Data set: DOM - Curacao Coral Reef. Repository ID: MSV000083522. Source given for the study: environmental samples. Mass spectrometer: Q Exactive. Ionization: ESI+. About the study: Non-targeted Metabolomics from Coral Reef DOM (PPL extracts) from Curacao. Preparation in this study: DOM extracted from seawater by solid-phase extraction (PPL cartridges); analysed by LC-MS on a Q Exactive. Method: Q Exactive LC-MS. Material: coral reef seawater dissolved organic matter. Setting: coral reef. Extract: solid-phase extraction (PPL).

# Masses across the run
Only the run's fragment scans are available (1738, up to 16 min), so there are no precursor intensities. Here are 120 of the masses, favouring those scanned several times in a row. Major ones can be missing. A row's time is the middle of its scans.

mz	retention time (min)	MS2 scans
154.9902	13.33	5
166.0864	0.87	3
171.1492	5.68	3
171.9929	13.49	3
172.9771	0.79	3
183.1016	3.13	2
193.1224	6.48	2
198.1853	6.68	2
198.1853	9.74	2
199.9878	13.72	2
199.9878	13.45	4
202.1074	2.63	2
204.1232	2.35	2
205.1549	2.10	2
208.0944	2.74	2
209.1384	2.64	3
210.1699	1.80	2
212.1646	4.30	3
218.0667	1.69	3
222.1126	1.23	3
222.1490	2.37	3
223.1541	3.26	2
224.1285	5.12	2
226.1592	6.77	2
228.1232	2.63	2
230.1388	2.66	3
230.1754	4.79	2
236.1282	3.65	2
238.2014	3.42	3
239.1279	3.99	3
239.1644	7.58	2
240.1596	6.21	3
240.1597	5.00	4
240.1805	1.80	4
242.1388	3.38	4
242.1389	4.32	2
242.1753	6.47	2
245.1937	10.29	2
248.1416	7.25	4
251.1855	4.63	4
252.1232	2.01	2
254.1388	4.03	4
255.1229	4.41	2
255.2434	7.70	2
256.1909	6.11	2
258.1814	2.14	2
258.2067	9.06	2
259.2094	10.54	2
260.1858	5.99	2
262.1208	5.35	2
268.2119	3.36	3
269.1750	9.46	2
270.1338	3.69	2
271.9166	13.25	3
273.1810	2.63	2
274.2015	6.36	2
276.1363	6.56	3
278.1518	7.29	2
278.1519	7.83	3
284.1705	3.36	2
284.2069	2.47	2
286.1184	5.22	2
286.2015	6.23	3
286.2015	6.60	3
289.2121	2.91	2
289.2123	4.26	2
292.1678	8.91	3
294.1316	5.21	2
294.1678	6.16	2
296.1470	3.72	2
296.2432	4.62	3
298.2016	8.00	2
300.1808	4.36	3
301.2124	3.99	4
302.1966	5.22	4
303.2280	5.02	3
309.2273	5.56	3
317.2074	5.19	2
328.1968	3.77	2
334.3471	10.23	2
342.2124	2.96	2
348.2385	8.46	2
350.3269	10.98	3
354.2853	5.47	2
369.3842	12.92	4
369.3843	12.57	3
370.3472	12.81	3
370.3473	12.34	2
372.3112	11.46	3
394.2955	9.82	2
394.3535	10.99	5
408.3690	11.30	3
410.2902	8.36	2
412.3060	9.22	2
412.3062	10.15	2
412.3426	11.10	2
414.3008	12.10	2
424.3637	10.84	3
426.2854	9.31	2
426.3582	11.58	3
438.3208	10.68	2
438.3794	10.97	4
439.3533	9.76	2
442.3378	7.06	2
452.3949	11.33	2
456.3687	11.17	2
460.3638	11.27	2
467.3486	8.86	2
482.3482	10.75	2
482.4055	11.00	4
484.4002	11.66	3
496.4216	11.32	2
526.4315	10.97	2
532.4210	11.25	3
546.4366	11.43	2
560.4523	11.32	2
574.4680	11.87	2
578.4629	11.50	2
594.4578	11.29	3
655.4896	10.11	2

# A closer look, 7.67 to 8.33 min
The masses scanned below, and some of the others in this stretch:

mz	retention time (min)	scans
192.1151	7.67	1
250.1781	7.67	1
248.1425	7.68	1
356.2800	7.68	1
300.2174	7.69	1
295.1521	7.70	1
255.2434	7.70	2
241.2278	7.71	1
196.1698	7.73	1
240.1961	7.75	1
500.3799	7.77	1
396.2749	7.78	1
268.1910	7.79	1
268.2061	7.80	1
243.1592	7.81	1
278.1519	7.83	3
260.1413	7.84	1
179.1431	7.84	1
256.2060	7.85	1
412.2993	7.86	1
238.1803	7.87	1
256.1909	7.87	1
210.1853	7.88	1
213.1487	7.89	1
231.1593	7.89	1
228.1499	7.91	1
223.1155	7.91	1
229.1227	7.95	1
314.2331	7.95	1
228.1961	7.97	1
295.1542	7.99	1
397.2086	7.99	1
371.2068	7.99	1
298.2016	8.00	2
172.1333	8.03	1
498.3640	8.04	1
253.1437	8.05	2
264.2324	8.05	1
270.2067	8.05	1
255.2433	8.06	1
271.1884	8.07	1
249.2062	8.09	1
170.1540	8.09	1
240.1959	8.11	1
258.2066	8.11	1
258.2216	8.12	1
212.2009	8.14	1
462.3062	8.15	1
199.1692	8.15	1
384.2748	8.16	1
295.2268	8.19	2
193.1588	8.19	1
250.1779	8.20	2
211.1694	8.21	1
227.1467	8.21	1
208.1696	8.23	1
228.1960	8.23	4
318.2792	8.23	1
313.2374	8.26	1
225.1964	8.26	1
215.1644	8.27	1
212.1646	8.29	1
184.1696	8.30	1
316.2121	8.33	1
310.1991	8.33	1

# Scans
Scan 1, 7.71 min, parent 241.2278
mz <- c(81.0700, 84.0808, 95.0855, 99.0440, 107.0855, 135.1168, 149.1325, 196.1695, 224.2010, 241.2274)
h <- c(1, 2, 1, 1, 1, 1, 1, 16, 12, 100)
C14H29N2O+; most likely C14H28N2O as [M+H]+. No structure assigned. Confidence 0.76.
Annotated peaks: 241.2274 C14H29N2O+ (precursor) | 224.2010 C14H26NO+ (loss of NH3) | 196.1695 C12H22NO+ (loss of C2H7N) | 95.0855 C7H11+ | 84.0808 C5H10N+ | 81.0700 C6H9+

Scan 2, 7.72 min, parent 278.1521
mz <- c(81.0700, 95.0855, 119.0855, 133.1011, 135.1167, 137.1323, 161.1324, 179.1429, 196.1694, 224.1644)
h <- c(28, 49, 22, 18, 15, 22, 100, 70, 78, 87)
Tentative composition C14H25KNO2+. Another ion of the same compound would help confirm this. Confidence 0.83.
Annotated peaks: 224.1644 C13H22NO2+ (loss of CH3K) | 196.1694 C12H22NO+ (loss of C2H3KO) | 179.1429 C12H19O+ (loss of C2H6KNO) | 161.1324 C12H17+ | 137.1323 C10H17+ | 135.1167 C10H15+ | 133.1011 C10H13+ | 119.0855 C9H11+ | 95.0855 C7H11+ | 81.0700 C6H9+

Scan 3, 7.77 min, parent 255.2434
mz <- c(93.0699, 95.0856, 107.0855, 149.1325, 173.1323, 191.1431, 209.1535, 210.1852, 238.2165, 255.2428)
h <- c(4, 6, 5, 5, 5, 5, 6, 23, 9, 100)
Tentative composition C15H31N2O+. Confidence 0.63.
Annotated peaks: 255.2428 C15H31N2O+ (precursor) | 238.2165 C15H28NO+ (loss of NH3) | 210.1852 C13H24NO+ (loss of C2H7N) | 107.0855 C8H11+ | 95.0856 C7H11+ | 93.0699 C7H9+

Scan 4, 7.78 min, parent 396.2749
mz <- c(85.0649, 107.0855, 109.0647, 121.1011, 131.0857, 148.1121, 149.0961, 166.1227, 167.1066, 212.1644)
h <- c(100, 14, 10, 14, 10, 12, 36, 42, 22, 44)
C22H38NO5+; most likely C22H37NO5 as [M+H]+. No structure assigned. Confidence 0.71.
Annotated peaks: 212.1644 C12H22NO2+ | 167.1066 C10H15O2+ | 166.1227 C10H16NO+ | 149.0961 C10H13O+ | 148.1121 C10H14N+ | 131.0857 C10H11+ | 109.0647 C7H9O+ | 107.0855 C8H11+ | 85.0649 C5H9O+

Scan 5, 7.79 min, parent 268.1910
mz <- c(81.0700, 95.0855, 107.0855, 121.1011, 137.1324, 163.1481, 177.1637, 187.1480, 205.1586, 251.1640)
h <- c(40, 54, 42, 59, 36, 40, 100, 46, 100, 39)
C15H26NO3+; most likely C15H22O3 as [M+NH4]+. No structure assigned. Confidence 0.92.
Annotated peaks: 251.1640 C15H23O3+ (loss of NH3) | 205.1586 C14H21O+ (loss of CH5NO2) | 187.1480 C14H19+ | 177.1637 C13H21+ (loss of C2H5NO3) | 163.1481 C12H19+ | 137.1324 C10H17+ | 107.0855 C8H11+ | 95.0855 C7H11+ | 81.0700 C6H9+

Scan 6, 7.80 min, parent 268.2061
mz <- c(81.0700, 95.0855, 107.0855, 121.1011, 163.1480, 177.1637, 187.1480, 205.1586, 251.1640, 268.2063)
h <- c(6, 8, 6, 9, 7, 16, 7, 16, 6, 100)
Tentative composition C19H26N+. Confidence 0.59.
Annotated peaks: 268.2063 C19H26N+ (precursor) | 187.1480 C14H19+ (loss of C5H7N) | 177.1637 C13H21+ (loss of C6H5N) | 163.1480 C12H19+ | 107.0855 C8H11+ | 95.0855 C7H11+ | 81.0700 C6H9+

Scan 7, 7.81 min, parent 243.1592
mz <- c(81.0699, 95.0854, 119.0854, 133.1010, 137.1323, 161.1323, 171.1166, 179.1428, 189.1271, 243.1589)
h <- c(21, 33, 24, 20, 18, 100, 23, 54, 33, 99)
Composition C13H23O4+; not identified further. Confidence 1.00. Likely class: Fatty Acyls.
Annotated peaks: 243.1589 C13H23O4+ (precursor) | 189.1271 C13H17O+ (loss of 3 H2O) | 179.1428 C12H19O+ (loss of CH2O2 + H2O) | 171.1166 C13H15+ | 161.1323 C12H17+ | 137.1323 C10H17+ | 133.1010 C10H13+ | 119.0854 C9H11+ | 95.0854 C7H11+ | 81.0699 C6H9+

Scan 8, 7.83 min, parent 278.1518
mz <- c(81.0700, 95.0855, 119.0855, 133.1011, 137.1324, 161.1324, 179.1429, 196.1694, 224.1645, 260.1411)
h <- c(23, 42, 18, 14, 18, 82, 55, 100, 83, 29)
Tentative composition C14H25KNO2+. Another ion of the same compound would help confirm this. Confidence 0.88.
Annotated peaks: 260.1411 C14H23KNO+ (loss of H2O) | 224.1645 C13H22NO2+ (loss of CH3K) | 196.1694 C12H22NO+ (loss of C2H3KO) | 179.1429 C12H19O+ (loss of C2H6KNO) | 161.1324 C12H17+ | 137.1324 C10H17+ | 133.1011 C10H13+ | 119.0855 C9H11+ | 95.0855 C7H11+ | 81.0700 C6H9+

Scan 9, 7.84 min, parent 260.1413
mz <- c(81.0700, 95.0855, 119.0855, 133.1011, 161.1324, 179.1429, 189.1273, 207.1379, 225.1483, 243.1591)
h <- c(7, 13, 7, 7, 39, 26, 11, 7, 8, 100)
By mass alone: 161.1324 C12H17+, 133.1011 C10H13+, 119.0855 C9H11+, 95.0855 C7H11+, 81.0700 C6H9+. No confident formula. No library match.

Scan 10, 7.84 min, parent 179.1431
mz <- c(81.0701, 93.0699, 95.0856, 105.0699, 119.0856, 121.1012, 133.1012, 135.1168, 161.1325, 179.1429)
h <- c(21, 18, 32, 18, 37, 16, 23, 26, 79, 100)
Level 3: related to the [M+H-2H2O]+ ion of 10-Hydroxydecanoic acid, O=C(O)CCCCCCCCCO, with +C2H2 (+26.0157 Da). (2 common, 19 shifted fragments) That gives C12H19O+. Likely change: C2H2 more (two carbons and a double bond).
Annotated peaks: 179.1429 C12H19O+ (precursor) | 161.1325 C12H17+ (loss of H2O) | 135.1168 C10H15+ (loss of C2H4O) | 133.1012 C10H13+ (loss of C2H6O) | 119.0856 C9H11+ (loss of C3H8O) | 105.0699 C8H9+ (loss of C4H10O) | 95.0856 C7H11+ (loss of C5H8O) | 93.0699 C7H9+ (loss of C5H10O) | 81.0701 C6H9+ (loss of C6H10O)

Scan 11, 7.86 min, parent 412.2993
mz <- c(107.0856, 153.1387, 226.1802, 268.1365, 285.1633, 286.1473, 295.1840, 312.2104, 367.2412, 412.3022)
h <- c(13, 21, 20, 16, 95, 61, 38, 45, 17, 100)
Losses from the precursor: C2H7N to 367.2412. By mass alone: 153.1387 C9H17N2+, 107.0856 C8H11+. No confident formula. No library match.

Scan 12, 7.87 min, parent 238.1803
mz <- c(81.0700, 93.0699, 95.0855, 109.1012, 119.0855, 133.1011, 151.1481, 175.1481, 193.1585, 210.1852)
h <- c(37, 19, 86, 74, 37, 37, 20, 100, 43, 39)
Composition C14H24NO2+; not identified further. Confidence 0.97.
Annotated peaks: 210.1852 C13H24NO+ (loss of CO) | 193.1585 C13H21O+ (loss of CH3NO) | 175.1481 C13H19+ (loss of CH5NO2) | 151.1481 C11H19+ (loss of C3H5NO2) | 133.1011 C10H13+ | 119.0855 C9H11+ | 109.1012 C8H13+ | 95.0855 C7H11+ | 93.0699 C7H9+ | 81.0700 C6H9+

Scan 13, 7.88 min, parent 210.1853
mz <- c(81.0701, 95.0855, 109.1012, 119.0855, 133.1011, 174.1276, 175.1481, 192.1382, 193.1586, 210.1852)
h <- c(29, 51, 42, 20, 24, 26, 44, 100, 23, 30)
Tentative composition C13H24NO+. Confidence 0.51.
Annotated peaks: 210.1852 C13H24NO+ (precursor) | 193.1586 C13H21O+ (loss of NH3) | 175.1481 C13H19+ (loss of H2O + NH3) | 133.1011 C10H13+ | 109.1012 C8H13+ | 95.0855 C7H11+ | 81.0701 C6H9+

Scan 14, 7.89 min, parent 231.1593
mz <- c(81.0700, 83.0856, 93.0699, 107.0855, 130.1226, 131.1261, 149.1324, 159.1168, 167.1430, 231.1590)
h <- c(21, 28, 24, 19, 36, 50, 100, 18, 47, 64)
Likely Dodecanedioic acid, O=C(O)CCCCCCCCCCC(=O)O or a close isomer (C12H22O4, [M+H]+). Confidence 0.74. Likely class: Fatty Acyls.
Annotated peaks: 231.1590 C12H23O4+ (precursor) | 167.1430 C11H19O+ (loss of CH2O2 + H2O) | 159.1168 C12H15+ | 149.1324 C11H17+ | 107.0855 C8H11+ | 93.0699 C7H9+ | 83.0856 C6H11+ | 81.0700 C6H9+

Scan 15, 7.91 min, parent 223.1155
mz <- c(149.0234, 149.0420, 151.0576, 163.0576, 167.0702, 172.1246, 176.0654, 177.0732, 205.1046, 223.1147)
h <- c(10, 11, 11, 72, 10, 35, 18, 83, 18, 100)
C13H19OS+; most likely C13H18OS as [M+H]+. No structure assigned. Confidence 0.90. Likely class: Thiophenols.
Annotated peaks: 223.1147 C13H19OS+ (precursor) | 205.1046 C13H17S+ (loss of H2O) | 177.0732 C11H13S+ (loss of C2H6O) | 176.0654 C11H12S+• | 172.1246 C13H16+• | 163.0576 C10H11S+ (loss of C3H8O) | 151.0576 C9H11S+ (loss of C4H8O) | 149.0420 C9H9S+ (loss of C4H10O)

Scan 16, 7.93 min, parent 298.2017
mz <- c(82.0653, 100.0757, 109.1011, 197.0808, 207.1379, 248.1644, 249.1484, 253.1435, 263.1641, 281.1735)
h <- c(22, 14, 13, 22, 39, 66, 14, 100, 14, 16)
Composition C16H28NO4+; not identified further. Confidence 0.99.
Annotated peaks: 263.1641 C16H23O3+ (loss of H2O + NH3) | 253.1435 C14H21O4+ (loss of C2H7N) | 249.1484 C15H21O3+ | 248.1644 C15H22NO2+ | 207.1379 C13H19O2+ (loss of C3H9NO2) | 197.0808 C10H13O4+ | 109.1011 C8H13+

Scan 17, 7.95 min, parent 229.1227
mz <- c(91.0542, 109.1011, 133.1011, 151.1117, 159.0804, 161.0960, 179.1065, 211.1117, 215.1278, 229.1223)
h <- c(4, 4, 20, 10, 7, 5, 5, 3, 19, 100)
Composition C15H17O2+; not identified further. Confidence 0.98.
Structure candidates for C15H16O2 [M+H]+, most likely first: O=C1C2C3CC4C5C(=O)C6(CCCCC16C35)C42, p=0.06 | O=C1C2C3CC4C2C(=O)C25CCCCC12C3C45, p=0.04 | something else, p=0.90
Annotated peaks: 229.1223 C15H17O2+ (precursor) | 211.1117 C15H15O+ (loss of H2O) | 179.1065 C11H15O2+ (loss of C4H2) | 161.0960 C11H13O+ (loss of C4H4O) | 159.0804 C11H11O+ (loss of C4H6O) | 133.1011 C10H13+ (loss of C5H4O2) | 109.1011 C8H13+ | 91.0542 C7H7+

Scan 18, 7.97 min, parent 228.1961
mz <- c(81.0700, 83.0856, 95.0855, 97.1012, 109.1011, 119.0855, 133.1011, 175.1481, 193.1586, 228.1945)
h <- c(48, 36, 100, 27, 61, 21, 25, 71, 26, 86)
Composition C13H26NO2+; not identified further. Confidence 1.00. Likely class: Fatty Acyls.
Annotated peaks: 228.1945 C13H26NO2+ (precursor) | 193.1586 C13H21O+ (loss of H2O + NH3) | 175.1481 C13H19+ (loss of 2 H2O + NH3) | 133.1011 C10H13+ | 119.0855 C9H11+ | 109.1011 C8H13+ | 97.1012 C7H13+ | 95.0855 C7H11+ | 83.0856 C6H11+ | 81.0700 C6H9+

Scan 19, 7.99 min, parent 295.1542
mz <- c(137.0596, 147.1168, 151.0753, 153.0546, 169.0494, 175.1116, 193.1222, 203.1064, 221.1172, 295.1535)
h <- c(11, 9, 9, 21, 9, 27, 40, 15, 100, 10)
Composition C16H23O5+; not identified further. Confidence 0.99.
Annotated peaks: 295.1535 C16H23O5+ (precursor) | 221.1172 C13H17O3+ (loss of C3H6O2) | 203.1064 C13H15O2+ (loss of C3H8O3) | 193.1222 C12H17O2+ | 175.1116 C12H15O+ | 169.0494 C8H9O4+ | 153.0546 C8H9O3+ | 151.0753 C9H11O2+ | 147.1168 C11H15+ | 137.0596 C8H9O2+

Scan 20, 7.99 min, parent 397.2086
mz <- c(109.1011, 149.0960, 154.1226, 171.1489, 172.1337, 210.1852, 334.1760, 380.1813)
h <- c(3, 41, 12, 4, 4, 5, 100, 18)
Tentative composition C18H29N4O6+. Confidence 0.81. Likely class: Carboxylic acids and derivatives.
Annotated peaks: 380.1813 C18H26N3O6+ (loss of NH3) | 334.1760 C17H24N3O4+ (loss of CH5NO2) | 210.1852 C13H24NO+ | 171.1489 C9H19N2O+ | 154.1226 C9H16NO+ | 149.0960 C10H13O+

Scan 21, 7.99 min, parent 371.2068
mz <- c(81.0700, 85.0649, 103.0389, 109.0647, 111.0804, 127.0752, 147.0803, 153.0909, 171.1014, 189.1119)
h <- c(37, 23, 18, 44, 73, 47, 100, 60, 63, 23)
Composition C19H31O7+; not identified further. Confidence 0.99.
Annotated peaks: 189.1119 C9H17O4+ | 171.1014 C9H15O3+ | 153.0909 C9H13O2+ | 147.0803 C10H11O+ | 127.0752 C7H11O2+ | 111.0804 C7H11O+ | 109.0647 C7H9O+ | 103.0389 C4H7O3+ | 85.0649 C5H9O+ | 81.0700 C6H9+

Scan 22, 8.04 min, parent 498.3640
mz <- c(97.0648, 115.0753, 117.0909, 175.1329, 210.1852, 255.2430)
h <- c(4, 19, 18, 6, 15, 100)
Tentative composition C24H52NO9+. This scan alone may not settle the call. Some main peaks are unassigned, so the spectrum may be mixed.

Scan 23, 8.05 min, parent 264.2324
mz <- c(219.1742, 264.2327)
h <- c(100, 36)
Composition C17H30NO+; not identified further. Confidence 0.99. Likely class: Benzene and substituted derivatives.
Annotated peaks: 264.2327 C17H30NO+ (precursor) | 219.1742 C15H23O+ (loss of C2H7N)

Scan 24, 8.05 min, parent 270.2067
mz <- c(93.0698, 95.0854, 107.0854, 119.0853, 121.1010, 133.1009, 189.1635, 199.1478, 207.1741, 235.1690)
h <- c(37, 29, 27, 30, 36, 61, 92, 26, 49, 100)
C15H28NO3+; most likely C15H24O3 as [M+NH4]+. No structure assigned. Confidence 0.97.
Annotated peaks: 235.1690 C15H23O2+ (loss of H2O + NH3) | 207.1741 C14H23O+ (loss of CH5NO2) | 199.1478 C15H19+ | 189.1635 C14H21+ | 133.1009 C10H13+ | 119.0853 C9H11+ | 107.0854 C8H11+ | 95.0854 C7H11+ | 93.0698 C7H9+

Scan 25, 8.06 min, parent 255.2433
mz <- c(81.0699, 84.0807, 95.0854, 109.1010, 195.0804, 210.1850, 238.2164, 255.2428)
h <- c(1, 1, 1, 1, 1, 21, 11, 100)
Composition C15H31N2O+; not identified further. Confidence 0.99.
Annotated peaks: 255.2428 C15H31N2O+ (precursor) | 238.2164 C15H28NO+ (loss of NH3) | 210.1850 C13H24NO+ (loss of C2H7N) | 95.0854 C7H11+ | 84.0807 C5H10N+ | 81.0699 C6H9+

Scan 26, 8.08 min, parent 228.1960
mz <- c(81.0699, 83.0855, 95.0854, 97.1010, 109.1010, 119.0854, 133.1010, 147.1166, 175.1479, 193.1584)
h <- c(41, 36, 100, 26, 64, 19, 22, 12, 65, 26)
Composition C13H26NO2+; not identified further. Confidence 1.00. Likely class: Fatty Acyls.
Annotated peaks: 193.1584 C13H21O+ (loss of H2O + NH3) | 175.1479 C13H19+ (loss of 2 H2O + NH3) | 147.1166 C11H15+ | 133.1010 C10H13+ | 119.0854 C9H11+ | 109.1010 C8H13+ | 97.1010 C7H13+ | 95.0854 C7H11+ | 83.0855 C6H11+ | 81.0699 C6H9+

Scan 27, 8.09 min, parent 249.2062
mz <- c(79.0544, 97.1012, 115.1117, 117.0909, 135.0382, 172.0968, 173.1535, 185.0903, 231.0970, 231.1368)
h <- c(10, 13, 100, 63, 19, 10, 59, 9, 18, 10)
C13H29O4+; most likely C13H28O4 as [M+H]+. No structure assigned. Confidence 0.96. Likely class: Organooxygen compounds.
Annotated peaks: 173.1535 C10H21O2+ (loss of C3H8O2) | 117.0909 C6H13O2+ | 115.1117 C7H15O+ | 97.1012 C7H13+ | 79.0544 C6H7+

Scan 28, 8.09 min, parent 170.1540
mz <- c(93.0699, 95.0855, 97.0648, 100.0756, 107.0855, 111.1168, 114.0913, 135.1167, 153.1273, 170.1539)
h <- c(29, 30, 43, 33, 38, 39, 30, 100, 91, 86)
Composition C10H20NO+; not identified further. Confidence 1.00.
Annotated peaks: 170.1539 C10H20NO+ (precursor) | 153.1273 C10H17O+ (loss of NH3) | 135.1167 C10H15+ (loss of H2O + NH3) | 114.0913 C6H12NO+ (loss of C4H8) | 111.1168 C8H15+ (loss of C2H5NO) | 107.0855 C8H11+ | 100.0756 C5H10NO+ (loss of C5H10) | 97.0648 C6H9O+ (loss of C4H11N) | 95.0855 C7H11+ (loss of C3H9NO) | 93.0699 C7H9+

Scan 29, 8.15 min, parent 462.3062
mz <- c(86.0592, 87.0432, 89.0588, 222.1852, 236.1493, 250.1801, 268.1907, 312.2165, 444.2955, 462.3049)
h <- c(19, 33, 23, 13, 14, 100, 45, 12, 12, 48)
Tentative composition C23H44NO8+. Another ion of the same compound would help confirm this. Confidence 0.62.
Annotated peaks: 462.3049 C23H44NO8+ (precursor) | 444.2955 C23H42NO7+ (loss of H2O) | 312.2165 C17H30NO4+ | 268.1907 C15H26NO3+ | 250.1801 C15H24NO2+ | 236.1493 C10H22NO5+ | 222.1852 C14H24NO+ | 89.0588 C4H9O2+ | 87.0432 C4H7O2+ | 86.0592 C4H8NO+

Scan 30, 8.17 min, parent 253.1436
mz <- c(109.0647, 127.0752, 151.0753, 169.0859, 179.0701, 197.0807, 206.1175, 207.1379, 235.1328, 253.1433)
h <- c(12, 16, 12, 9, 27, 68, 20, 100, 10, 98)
C14H21O4+; most likely C14H20O4 as [M+H]+. No structure assigned. Confidence 0.88.
Annotated peaks: 253.1433 C14H21O4+ (precursor) | 235.1328 C14H19O3+ (loss of H2O) | 207.1379 C13H19O2+ (loss of CH2O2) | 197.0807 C10H13O4+ (loss of C4H8) | 179.0701 C10H11O3+ (loss of C4H10O) | 169.0859 C9H13O3+ (loss of C5H8O) | 151.0753 C9H11O2+ | 127.0752 C7H11O2+ | 109.0647 C7H9O+

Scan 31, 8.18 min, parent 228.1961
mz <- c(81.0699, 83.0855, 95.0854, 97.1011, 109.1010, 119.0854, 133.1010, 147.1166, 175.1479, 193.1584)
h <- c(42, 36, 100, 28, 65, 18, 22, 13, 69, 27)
Composition C13H26NO2+; not identified further. Confidence 1.00. Likely class: Fatty Acyls.
Annotated peaks: 193.1584 C13H21O+ (loss of H2O + NH3) | 175.1479 C13H19+ (loss of 2 H2O + NH3) | 147.1166 C11H15+ | 133.1010 C10H13+ | 119.0854 C9H11+ | 109.1010 C8H13+ | 97.1011 C7H13+ | 95.0854 C7H11+ | 83.0855 C6H11+ | 81.0699 C6H9+

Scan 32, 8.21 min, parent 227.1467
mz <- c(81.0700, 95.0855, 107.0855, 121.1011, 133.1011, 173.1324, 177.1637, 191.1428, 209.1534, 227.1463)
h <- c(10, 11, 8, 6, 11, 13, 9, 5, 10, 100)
Tentative composition C13H23OS+. The call may need more than this one scan. Confidence 0.71.
Annotated peaks: 227.1463 C13H23OS+ (precursor) | 191.1428 C13H19O+ | 177.1637 C13H21+ (loss of H2OS) | 173.1324 C13H17+ | 133.1011 C10H13+ | 107.0855 C8H11+ | 95.0855 C7H11+ | 81.0700 C6H9+

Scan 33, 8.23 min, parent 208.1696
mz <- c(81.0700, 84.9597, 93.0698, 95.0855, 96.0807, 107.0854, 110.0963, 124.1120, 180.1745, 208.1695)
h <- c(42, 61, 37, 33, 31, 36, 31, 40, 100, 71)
Tentative composition C13H22NO+. Confidence 0.58.
Annotated peaks: 208.1695 C13H22NO+ (precursor) | 180.1745 C12H22N+ (loss of CO) | 124.1120 C8H14N+ (loss of C5H8O) | 110.0963 C7H12N+ (loss of C6H10O) | 107.0854 C8H11+ | 96.0807 C6H10N+ | 95.0855 C7H11+ | 93.0698 C7H9+ | 81.0700 C6H9+

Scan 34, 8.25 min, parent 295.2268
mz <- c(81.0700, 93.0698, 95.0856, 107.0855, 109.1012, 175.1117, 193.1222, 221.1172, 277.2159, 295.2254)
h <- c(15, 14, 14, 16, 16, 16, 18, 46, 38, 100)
Composition C18H31O3+; not identified further. Confidence 1.00.
Annotated peaks: 295.2254 C18H31O3+ (precursor) | 277.2159 C18H29O2+ (loss of H2O) | 193.1222 C12H17O2+ | 109.1012 C8H13+ | 107.0855 C8H11+ | 95.0856 C7H11+ | 93.0698 C7H9+ | 81.0700 C6H9+

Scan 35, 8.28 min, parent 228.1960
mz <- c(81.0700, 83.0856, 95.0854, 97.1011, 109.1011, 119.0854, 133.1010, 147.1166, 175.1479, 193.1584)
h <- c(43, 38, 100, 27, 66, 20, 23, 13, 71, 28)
Composition C13H26NO2+; not identified further. Confidence 1.00. Likely class: Fatty Acyls.
Annotated peaks: 193.1584 C13H21O+ (loss of H2O + NH3) | 175.1479 C13H19+ (loss of 2 H2O + NH3) | 147.1166 C11H15+ | 133.1010 C10H13+ | 119.0854 C9H11+ | 109.1011 C8H13+ | 97.1011 C7H13+ | 95.0854 C7H11+ | 83.0856 C6H11+ | 81.0700 C6H9+

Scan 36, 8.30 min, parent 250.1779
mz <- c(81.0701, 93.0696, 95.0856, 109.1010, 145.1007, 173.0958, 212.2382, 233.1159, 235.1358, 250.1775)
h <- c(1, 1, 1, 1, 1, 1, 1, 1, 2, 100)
Composition C13H25NNaO2+; not identified further. Another ion of the same compound would help confirm this.

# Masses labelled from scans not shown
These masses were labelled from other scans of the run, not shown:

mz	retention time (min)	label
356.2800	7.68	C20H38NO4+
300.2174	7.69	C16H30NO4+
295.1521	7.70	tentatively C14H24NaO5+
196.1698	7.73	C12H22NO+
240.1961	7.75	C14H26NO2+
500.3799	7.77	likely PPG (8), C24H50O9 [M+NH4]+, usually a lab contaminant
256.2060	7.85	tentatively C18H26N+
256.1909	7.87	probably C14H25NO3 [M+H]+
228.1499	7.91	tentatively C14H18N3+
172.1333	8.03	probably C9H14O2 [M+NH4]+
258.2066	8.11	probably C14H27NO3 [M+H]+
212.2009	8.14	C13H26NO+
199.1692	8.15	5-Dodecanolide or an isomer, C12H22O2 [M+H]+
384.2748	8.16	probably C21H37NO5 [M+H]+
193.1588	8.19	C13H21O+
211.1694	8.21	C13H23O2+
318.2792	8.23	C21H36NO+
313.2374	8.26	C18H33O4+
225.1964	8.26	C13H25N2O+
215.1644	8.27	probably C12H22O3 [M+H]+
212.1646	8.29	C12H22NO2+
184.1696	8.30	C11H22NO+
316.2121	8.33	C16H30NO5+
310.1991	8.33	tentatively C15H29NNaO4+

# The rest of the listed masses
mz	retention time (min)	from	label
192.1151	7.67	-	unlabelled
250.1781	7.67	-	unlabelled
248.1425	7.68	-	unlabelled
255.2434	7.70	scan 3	tentatively C15H31N2O+
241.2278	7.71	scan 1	probably C14H28N2O [M+H]+
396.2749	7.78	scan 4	probably C22H37NO5 [M+H]+
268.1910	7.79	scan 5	probably C15H22O3 [M+NH4]+
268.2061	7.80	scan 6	tentatively C19H26N+
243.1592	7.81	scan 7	C13H23O4+
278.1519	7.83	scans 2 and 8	tentatively C14H25KNO2+
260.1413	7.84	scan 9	unlabelled
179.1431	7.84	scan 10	C12H19O+
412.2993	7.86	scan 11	unlabelled
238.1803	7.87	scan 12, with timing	probably [M+H-H2O]+ of the molecule that gives 256.1909 (C14H25NO3)
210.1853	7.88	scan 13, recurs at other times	tentatively C13H24NO+ (perhaps background, or a peak's tail)
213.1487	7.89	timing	probably [M+H-H2O]+ of the molecule that gives 231.1593 (likely Dodecanedioic acid or an isomer)
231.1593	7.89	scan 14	likely Dodecanedioic acid or an isomer, C12H22O4 [M+H]+
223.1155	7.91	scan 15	probably C13H18OS [M+H]+
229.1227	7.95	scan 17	C15H17O2+
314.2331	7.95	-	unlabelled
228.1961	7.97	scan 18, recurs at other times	C13H26NO2+ (perhaps background, or a peak's tail)
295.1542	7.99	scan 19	C16H23O5+
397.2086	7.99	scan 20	tentatively C18H29N4O6+
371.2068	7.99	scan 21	C19H31O7+
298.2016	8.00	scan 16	C16H28NO4+
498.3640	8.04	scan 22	tentatively C24H52NO9+ (the spectrum may be mixed)
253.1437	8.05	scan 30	probably C14H20O4 [M+H]+
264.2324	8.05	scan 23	C17H30NO+
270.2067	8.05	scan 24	probably C15H24O3 [M+NH4]+
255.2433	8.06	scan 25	C15H31N2O+
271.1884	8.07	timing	probably [M+Na]+ of the molecule that gives 249.2062 (C13H28O4)
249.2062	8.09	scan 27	probably C13H28O4 [M+H]+
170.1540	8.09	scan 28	C10H20NO+
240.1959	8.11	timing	probably [M+H-H2O]+ of the molecule that gives 258.2066 (C14H27NO3)
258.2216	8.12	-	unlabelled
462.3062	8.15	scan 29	tentatively C23H44NO8+
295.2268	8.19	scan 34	C18H31O3+
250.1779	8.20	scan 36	probably C13H25NNaO2+
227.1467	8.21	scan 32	tentatively C13H23OS+
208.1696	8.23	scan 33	tentatively C13H22NO+
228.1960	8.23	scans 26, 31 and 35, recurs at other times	C13H26NO2+ (perhaps background, or a peak's tail)

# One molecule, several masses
- At 7.87 min, 2 masses probably come from one molecule, C14H25NO3: 256.1909 [M+H]+ and 238.1803 [M+H-H2O]+.
- At 7.89 min, 2 masses probably come from one molecule, likely Dodecanedioic acid or an isomer (C12H22O4): 231.1593 [M+H]+ and 213.1487 [M+H-H2O]+.
- At 8.09 min, 2 masses probably come from one molecule, C13H28O4: 249.2062 [M+H]+ and 271.1884 [M+Na]+.
- At 8.11 min, 2 masses probably come from one molecule, C14H27NO3: 258.2066 [M+H]+ and 240.1959 [M+H-H2O]+.